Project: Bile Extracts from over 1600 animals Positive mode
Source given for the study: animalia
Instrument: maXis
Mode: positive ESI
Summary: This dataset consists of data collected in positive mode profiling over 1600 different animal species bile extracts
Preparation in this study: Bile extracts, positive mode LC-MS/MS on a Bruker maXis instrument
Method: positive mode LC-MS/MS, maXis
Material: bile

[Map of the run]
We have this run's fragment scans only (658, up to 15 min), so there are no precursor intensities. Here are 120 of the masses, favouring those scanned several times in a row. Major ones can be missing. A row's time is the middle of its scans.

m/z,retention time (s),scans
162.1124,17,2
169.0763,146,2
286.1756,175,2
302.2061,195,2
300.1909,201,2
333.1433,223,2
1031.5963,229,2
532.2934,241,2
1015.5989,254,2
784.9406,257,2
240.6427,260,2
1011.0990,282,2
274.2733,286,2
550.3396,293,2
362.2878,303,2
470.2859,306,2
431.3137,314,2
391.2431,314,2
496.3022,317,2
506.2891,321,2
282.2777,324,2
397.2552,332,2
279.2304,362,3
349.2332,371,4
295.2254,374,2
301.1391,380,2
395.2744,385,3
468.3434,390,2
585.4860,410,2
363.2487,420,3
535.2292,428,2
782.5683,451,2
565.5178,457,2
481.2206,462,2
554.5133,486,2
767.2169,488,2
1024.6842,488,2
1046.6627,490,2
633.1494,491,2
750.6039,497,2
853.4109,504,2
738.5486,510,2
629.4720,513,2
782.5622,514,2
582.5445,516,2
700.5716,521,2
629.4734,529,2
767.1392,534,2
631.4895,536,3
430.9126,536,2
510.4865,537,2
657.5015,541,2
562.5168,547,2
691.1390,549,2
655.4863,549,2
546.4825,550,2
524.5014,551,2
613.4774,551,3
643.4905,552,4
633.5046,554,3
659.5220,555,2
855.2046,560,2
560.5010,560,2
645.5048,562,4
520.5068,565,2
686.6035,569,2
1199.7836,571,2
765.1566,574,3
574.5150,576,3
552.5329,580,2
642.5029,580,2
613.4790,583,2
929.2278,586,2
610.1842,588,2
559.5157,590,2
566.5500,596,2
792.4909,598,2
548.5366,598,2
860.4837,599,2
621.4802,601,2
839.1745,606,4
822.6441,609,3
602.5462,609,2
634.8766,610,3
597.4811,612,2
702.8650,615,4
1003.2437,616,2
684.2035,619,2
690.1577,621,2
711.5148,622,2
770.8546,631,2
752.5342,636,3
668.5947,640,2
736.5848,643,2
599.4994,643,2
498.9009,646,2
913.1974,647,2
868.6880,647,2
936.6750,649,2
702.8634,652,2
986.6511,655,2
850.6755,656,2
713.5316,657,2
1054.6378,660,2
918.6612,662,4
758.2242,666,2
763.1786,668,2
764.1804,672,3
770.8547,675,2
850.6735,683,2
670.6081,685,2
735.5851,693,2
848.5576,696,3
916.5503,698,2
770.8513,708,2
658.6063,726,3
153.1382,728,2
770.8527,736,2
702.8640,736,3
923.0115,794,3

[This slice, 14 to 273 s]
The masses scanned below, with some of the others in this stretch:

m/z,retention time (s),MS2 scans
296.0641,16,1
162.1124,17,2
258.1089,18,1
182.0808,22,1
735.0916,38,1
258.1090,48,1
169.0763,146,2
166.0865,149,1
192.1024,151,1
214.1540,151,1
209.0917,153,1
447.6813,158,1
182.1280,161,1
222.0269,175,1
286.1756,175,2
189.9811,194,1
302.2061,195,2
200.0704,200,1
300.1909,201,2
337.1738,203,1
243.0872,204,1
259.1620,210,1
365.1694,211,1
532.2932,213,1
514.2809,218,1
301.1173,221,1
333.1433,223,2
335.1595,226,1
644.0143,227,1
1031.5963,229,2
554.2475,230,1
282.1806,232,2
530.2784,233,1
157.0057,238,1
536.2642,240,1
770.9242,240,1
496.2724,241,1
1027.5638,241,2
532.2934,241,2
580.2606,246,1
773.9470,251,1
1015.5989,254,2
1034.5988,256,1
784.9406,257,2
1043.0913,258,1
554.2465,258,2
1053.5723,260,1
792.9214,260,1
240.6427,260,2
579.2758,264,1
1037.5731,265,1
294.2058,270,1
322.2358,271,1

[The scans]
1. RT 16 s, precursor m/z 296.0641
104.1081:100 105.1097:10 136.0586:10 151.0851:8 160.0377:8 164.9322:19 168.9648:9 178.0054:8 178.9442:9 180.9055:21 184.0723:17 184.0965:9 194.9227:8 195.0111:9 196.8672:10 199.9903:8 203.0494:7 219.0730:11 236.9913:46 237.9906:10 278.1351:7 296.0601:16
Likely Glycero-3-phosphocholine, C[N+](C)(C)CCOP(=O)([O-])OCC(O)CO (C8H20NO6P, [M+K]+). A better scan would help confirm this.
Possible structures for C8H20NO6P [M+K]+ (probability):
  Glycero-3-phosphocholine, C[N+](C)(C)CCOP(=O)([O-])OCC(O)CO (0.80)
  something else (0.20)

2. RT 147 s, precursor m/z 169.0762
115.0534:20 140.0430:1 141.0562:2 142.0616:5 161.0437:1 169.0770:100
Tentatively Norharman, c1ccc2c(c1)[nH]c1cnccc12 (C11H8N2, [M+H]+). Likely class: Indoles and derivatives.
Possible structures for C11H8N2 [M+H]+ (probability):
  Norharman, c1ccc2c(c1)[nH]c1cnccc12 (0.57)
  5-Carboline, c1ccc2c(c1)[nH]c1ccncc12 (0.05)
  something else (0.38)

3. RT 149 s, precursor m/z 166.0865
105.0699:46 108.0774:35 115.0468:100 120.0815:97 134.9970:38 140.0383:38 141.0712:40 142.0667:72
Assigned product ions: 120.0815 C8H10N+, 105.0699 C8H9+. C9H12NO2+; most likely C9H11NO2 as [M+H]+. No structure assigned. Much of the strong signal is not assigned to this ion.

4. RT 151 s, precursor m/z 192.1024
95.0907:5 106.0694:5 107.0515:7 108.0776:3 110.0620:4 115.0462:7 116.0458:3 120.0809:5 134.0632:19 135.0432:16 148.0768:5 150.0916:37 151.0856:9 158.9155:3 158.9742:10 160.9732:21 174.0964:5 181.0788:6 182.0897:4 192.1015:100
Best ion formula, uncertain: C11H14NO2+.

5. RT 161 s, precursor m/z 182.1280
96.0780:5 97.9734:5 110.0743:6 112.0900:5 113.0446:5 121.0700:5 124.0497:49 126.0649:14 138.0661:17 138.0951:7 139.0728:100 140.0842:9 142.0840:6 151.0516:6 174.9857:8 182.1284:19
Ranked ion formulas (unconfirmed): C9H16N3O+, score 0.22. Precursor loses C4H8 to 126.0649.

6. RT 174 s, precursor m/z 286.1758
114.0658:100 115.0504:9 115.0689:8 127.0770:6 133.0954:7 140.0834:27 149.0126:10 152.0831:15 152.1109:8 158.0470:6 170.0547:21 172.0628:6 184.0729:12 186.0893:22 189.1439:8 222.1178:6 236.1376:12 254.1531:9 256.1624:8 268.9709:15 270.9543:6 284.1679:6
Ranked ion formulas (unconfirmed): C13H24N3O4+, score 0.14. Low-mass fragments fit 133.0954 C5H13N2O2+.

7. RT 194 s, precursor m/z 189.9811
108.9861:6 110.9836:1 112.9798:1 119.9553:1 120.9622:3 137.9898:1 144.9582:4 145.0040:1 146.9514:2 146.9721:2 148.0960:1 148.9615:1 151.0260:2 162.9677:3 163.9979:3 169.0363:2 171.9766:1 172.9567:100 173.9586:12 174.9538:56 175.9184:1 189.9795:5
2,6-Dichlorobenzamide, C7H5Cl2NO, [M+H]+, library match (level 2). SMILES NC(=O)c1c(Cl)cccc1Cl Isomers are not excluded. Compound class: Benzenoids / Benzene and substituted derivatives.

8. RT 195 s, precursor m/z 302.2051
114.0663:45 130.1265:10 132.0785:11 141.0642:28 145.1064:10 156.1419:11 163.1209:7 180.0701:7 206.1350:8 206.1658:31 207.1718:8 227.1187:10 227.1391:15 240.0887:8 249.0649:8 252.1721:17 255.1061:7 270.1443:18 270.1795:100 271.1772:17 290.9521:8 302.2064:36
Ranked ion formulas (unconfirmed): C14H28N3O4+, score 0.19. Precursor loses CH4O to 270.1795.

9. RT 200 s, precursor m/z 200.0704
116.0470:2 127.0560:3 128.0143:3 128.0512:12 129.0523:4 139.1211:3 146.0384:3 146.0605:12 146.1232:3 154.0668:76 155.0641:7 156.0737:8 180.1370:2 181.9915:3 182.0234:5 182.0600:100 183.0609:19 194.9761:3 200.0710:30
Precursor loses H2O to 182.0600, CH2O2 to 154.0668.

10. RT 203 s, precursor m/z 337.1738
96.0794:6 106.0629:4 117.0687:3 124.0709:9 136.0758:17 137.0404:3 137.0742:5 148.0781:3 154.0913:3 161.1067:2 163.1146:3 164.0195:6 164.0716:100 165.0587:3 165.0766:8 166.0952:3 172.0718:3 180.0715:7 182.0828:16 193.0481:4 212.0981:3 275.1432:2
Best ion formula, uncertain: C17H25N2O5+.

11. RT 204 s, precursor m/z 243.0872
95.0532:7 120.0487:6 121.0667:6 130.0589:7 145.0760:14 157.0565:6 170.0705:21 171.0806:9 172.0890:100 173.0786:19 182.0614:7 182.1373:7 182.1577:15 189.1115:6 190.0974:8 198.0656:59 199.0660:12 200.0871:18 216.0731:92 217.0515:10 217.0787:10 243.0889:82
Likely lumichrome, Cc1cc2nc3[nH]c(=O)[nH]c(=O)c3nc2cc1C (C12H10N4O2, [M+H]+). Much of the strong signal is not assigned to this ion.

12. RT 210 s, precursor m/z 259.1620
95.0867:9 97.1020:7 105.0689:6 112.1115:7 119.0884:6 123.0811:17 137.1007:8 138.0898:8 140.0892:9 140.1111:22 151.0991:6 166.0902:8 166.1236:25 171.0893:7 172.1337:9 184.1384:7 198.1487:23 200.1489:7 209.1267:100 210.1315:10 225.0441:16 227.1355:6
Best ion formula, uncertain: C12H23N2O4+. A better scan would help confirm this.

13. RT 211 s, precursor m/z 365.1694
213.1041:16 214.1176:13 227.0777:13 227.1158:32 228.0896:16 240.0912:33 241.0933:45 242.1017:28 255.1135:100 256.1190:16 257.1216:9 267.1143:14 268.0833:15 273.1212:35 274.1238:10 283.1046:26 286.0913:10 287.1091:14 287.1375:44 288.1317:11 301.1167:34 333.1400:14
C18H25N2O6+; most likely C18H24N2O6 as [M+H]+. No structure assigned.

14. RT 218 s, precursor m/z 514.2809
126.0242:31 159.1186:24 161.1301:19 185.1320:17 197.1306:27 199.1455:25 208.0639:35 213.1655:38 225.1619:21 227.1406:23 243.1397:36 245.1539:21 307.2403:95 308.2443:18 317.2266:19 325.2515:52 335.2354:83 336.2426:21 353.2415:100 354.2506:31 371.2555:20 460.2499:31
Assigned ions: 335.2354 C24H31O+, 325.2515 C23H33O+, 307.2403 C23H31+, 208.0639 C7H14NO4S+. [M+H]+ of C26H43NO7S; a weak lead is CC(CCC(=O)NCCS(=O)(=O)O)C1CCC2C3C(O)CC4CC(O)CCC4(C)C3CC(=O)C12C or something close to it. Likely class: Steroids and steroid derivatives.
Possible structures for C26H43NO7S [M+H]+ (probability):
  CC(CCC(=O)NCCS(=O)(=O)O)C1CCC2C3C(O)CC4CC(O)CCC4(C)C3CC(=O)C12C (0.40)
  something else (0.60)

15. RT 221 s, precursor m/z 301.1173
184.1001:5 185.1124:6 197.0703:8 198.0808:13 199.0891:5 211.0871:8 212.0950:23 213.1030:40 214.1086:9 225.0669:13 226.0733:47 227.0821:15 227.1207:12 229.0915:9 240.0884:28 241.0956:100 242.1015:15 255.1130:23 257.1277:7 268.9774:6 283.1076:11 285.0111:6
C16H17N2O4+; most likely C16H16N2O4 as [M+H]+. No structure assigned.

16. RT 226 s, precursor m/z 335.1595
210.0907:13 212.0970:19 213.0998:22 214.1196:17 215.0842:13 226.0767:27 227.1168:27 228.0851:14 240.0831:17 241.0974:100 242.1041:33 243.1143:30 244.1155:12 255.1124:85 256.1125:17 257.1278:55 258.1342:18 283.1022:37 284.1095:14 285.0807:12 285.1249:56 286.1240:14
C17H23N2O5+; most likely C17H22N2O5 as [M+H]+. No structure assigned.

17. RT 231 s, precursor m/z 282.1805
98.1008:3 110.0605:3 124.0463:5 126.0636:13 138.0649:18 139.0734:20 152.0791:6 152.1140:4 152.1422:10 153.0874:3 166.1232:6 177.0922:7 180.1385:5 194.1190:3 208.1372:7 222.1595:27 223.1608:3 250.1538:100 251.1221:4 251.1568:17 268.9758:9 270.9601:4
C14H24N3O3+; most likely C14H23N3O3 as [M+H]+. No structure assigned.

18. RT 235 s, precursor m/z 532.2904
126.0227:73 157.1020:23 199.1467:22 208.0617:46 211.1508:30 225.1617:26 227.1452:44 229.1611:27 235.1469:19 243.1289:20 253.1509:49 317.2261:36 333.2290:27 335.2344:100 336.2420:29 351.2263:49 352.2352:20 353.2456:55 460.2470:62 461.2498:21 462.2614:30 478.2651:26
Ion formula C26H46NO8S+; adduct and structure open. Likely class: Steroids and steroid derivatives. A better scan would help confirm this.

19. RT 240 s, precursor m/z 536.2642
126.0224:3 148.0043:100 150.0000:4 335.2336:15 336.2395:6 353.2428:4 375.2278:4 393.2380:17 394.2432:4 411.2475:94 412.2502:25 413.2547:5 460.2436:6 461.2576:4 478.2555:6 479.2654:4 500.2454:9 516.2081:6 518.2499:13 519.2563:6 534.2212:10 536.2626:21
Fragments: 518.2499 C26H41NNaO6S+, 478.2555 C24H41NNaO5S+, 411.2475 C24H36NaO4+. [M+Na]+ of C26H43NO7S; a weak lead is CC(CCC(=O)NCCS(=O)(=O)O)C1CCC2C3C(O)CC4CC(O)CCC4(C)C3CC(=O)C12C or something close to it.

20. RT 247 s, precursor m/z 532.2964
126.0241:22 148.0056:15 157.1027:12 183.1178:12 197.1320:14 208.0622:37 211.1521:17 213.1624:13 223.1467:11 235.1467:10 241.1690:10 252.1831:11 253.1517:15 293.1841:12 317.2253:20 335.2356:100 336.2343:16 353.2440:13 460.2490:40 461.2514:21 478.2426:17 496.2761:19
Fragment formulas: 461.2514 C23H41O7S+, 460.2490 C26H38NO4S+, 335.2356 C24H31O+, 317.2253 C24H29+. Best ion formula, uncertain: C26H46NO8S+.

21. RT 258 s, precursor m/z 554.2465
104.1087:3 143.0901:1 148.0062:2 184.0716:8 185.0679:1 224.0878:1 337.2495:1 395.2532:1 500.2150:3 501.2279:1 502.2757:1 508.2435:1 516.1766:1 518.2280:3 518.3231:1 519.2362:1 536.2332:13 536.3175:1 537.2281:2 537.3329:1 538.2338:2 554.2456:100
Ranked ion formulas (unconfirmed): C29H36N3O8+, score 0.61. If right, neutral C29H35N3O8, [M+H]+. Assuming C29H36N3O8+: fragment formulas: 536.2332 C29H34N3O7+, 518.2280 C29H32N3O6+, 500.2150 C29H30N3O5+, 184.0716 C7H10N3O3+. Precursor loses H2O to 536.2332, 2 H2O to 518.2280, 3 H2O to 500.2150.

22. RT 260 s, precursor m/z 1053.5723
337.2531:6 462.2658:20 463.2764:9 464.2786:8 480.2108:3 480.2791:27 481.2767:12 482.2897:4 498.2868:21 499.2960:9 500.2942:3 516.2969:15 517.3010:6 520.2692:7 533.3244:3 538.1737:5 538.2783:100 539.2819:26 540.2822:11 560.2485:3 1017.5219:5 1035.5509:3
Ion formula C52H90N2NaO14S2+; adduct and structure open. Much of the strong signal is not assigned to this ion.

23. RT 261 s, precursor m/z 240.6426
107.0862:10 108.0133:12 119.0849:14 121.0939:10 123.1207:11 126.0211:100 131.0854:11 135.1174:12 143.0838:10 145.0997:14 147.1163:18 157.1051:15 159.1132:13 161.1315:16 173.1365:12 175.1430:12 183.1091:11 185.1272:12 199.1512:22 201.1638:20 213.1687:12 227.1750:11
No annotation.

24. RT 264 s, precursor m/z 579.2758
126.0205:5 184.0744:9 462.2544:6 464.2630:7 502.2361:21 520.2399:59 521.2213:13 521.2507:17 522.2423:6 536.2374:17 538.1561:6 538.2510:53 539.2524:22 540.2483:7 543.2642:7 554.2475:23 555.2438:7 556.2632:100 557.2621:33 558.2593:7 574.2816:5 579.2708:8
Best ion formula, uncertain: C30H43O11+. A better scan would help confirm this. Much of the strong signal is not assigned to this ion.

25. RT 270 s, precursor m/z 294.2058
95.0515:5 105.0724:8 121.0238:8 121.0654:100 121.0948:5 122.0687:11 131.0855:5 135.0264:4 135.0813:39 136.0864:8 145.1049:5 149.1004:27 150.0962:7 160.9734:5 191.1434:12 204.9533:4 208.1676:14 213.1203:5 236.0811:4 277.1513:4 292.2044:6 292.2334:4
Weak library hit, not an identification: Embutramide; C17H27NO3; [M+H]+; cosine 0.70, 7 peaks. Ranked ion formulas (unconfirmed): C17H28NO3+, score 0.71. If right, neutral C17H27NO3, [M+H]+.

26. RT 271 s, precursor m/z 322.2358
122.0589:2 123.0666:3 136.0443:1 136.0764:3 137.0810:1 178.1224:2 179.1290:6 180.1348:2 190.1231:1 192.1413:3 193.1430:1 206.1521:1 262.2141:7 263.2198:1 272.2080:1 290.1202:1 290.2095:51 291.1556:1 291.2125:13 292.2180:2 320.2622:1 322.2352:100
[M+H]+ of C19H31NO3; a weak lead is methyl 12-(5-hydroxy-6-methyl-2-pyridinyl)dodecanoate, COC(=O)CCCCCCCCCCCc1ccc(O)c(C)n1 or something close to it.
Possible structures for C19H31NO3 [M+H]+ (probability):
  methyl 12-(5-hydroxy-6-methyl-2-pyridinyl)dodecanoate, COC(=O)CCCCCCCCCCCc1ccc(O)c(C)n1 (0.27)
  something else (0.73)

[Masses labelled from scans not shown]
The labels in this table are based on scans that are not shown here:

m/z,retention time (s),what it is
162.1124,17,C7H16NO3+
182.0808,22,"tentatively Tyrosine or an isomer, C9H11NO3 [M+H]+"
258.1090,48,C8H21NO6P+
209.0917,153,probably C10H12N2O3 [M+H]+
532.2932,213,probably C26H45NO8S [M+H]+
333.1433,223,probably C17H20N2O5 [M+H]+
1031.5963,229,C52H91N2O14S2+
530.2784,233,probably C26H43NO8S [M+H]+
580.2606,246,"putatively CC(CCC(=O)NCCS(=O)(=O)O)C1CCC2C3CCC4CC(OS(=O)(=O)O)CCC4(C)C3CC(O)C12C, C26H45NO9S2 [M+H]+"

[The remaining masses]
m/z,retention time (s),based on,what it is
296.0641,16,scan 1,"likely Glycero-3-phosphocholine, C8H20NO6P [M+K]+"
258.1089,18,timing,probably [M+H]+ of the molecule that gives 296.0641 (likely Glycero-3-phosphocholine)
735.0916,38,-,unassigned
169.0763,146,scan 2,"tentatively Norharman, C11H8N2 [M+H]+"
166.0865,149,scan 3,probably C9H11NO2 [M+H]+ (the spectrum may be mixed)
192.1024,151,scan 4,tentatively C11H14NO2+
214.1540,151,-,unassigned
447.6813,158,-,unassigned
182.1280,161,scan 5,unassigned
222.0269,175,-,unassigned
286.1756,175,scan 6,unassigned
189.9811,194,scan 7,"putatively 2,6-Dichlorobenzamide, C7H5Cl2NO [M+H]+"
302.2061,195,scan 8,unassigned
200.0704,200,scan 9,unassigned
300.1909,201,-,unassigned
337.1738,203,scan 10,tentatively C17H25N2O5+
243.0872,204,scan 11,"likely lumichrome, C12H10N4O2 [M+H]+ (the spectrum may be mixed)"
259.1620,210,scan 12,tentatively C12H23N2O4+
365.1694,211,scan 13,probably C18H24N2O6 [M+H]+
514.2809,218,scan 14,"tentatively CC(CCC(=O)NCCS(=O)(=O)O)C1CCC2C3C(O)CC4CC(O)CCC4(C)C3CC(=O)C12C or an isomer, C26H43NO7S [M+H]+"
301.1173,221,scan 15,probably C16H16N2O4 [M+H]+
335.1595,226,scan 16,probably C17H22N2O5 [M+H]+
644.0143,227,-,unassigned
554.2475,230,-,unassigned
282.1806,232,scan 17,probably C14H23N3O3 [M+H]+
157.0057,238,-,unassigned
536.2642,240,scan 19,"tentatively CC(CCC(=O)NCCS(=O)(=O)O)C1CCC2C3C(O)CC4CC(O)CCC4(C)C3CC(=O)C12C or an isomer, C26H43NO7S [M+Na]+"
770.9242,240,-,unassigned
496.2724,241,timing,probably [M+H-H2O]+ of the molecule that gives 536.2642 (C26H43NO7S)
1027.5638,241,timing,probably [2M+H]+ of the molecule that gives 536.2642 (C26H43NO7S)
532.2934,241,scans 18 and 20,probably C26H46NO8S+
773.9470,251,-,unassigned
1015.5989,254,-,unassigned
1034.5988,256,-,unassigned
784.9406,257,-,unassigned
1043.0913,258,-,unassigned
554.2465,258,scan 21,unassigned
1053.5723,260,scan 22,probably C52H90N2NaO14S2+ (the spectrum may be mixed)
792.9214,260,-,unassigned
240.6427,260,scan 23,unassigned
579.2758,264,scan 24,tentatively C30H43O11+ (the spectrum may be mixed)
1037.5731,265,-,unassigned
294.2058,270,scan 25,unassigned
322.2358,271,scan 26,"tentatively methyl 12-(5-hydroxy-6-methyl-2-pyridinyl)dodecanoate or an isomer, C19H31NO3 [M+H]+"

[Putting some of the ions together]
- At 16 s, 2 masses probably come from one molecule, likely Glycero-3-phosphocholine (C8H20NO6P): 296.0641 [M+K]+ and 258.1089 [M+H]+.
- At 240 s, 3 masses probably come from one molecule, tentatively CC(CCC(=O)NCCS(=O)(=O)O)C1CCC2C3C(O)CC4CC(O)CCC4(C)C3CC(=O)C12C or an isomer (C26H43NO7S): 536.2642 [M+Na]+, 496.2724 [M+H-H2O]+ and 1027.5638 [2M+H]+.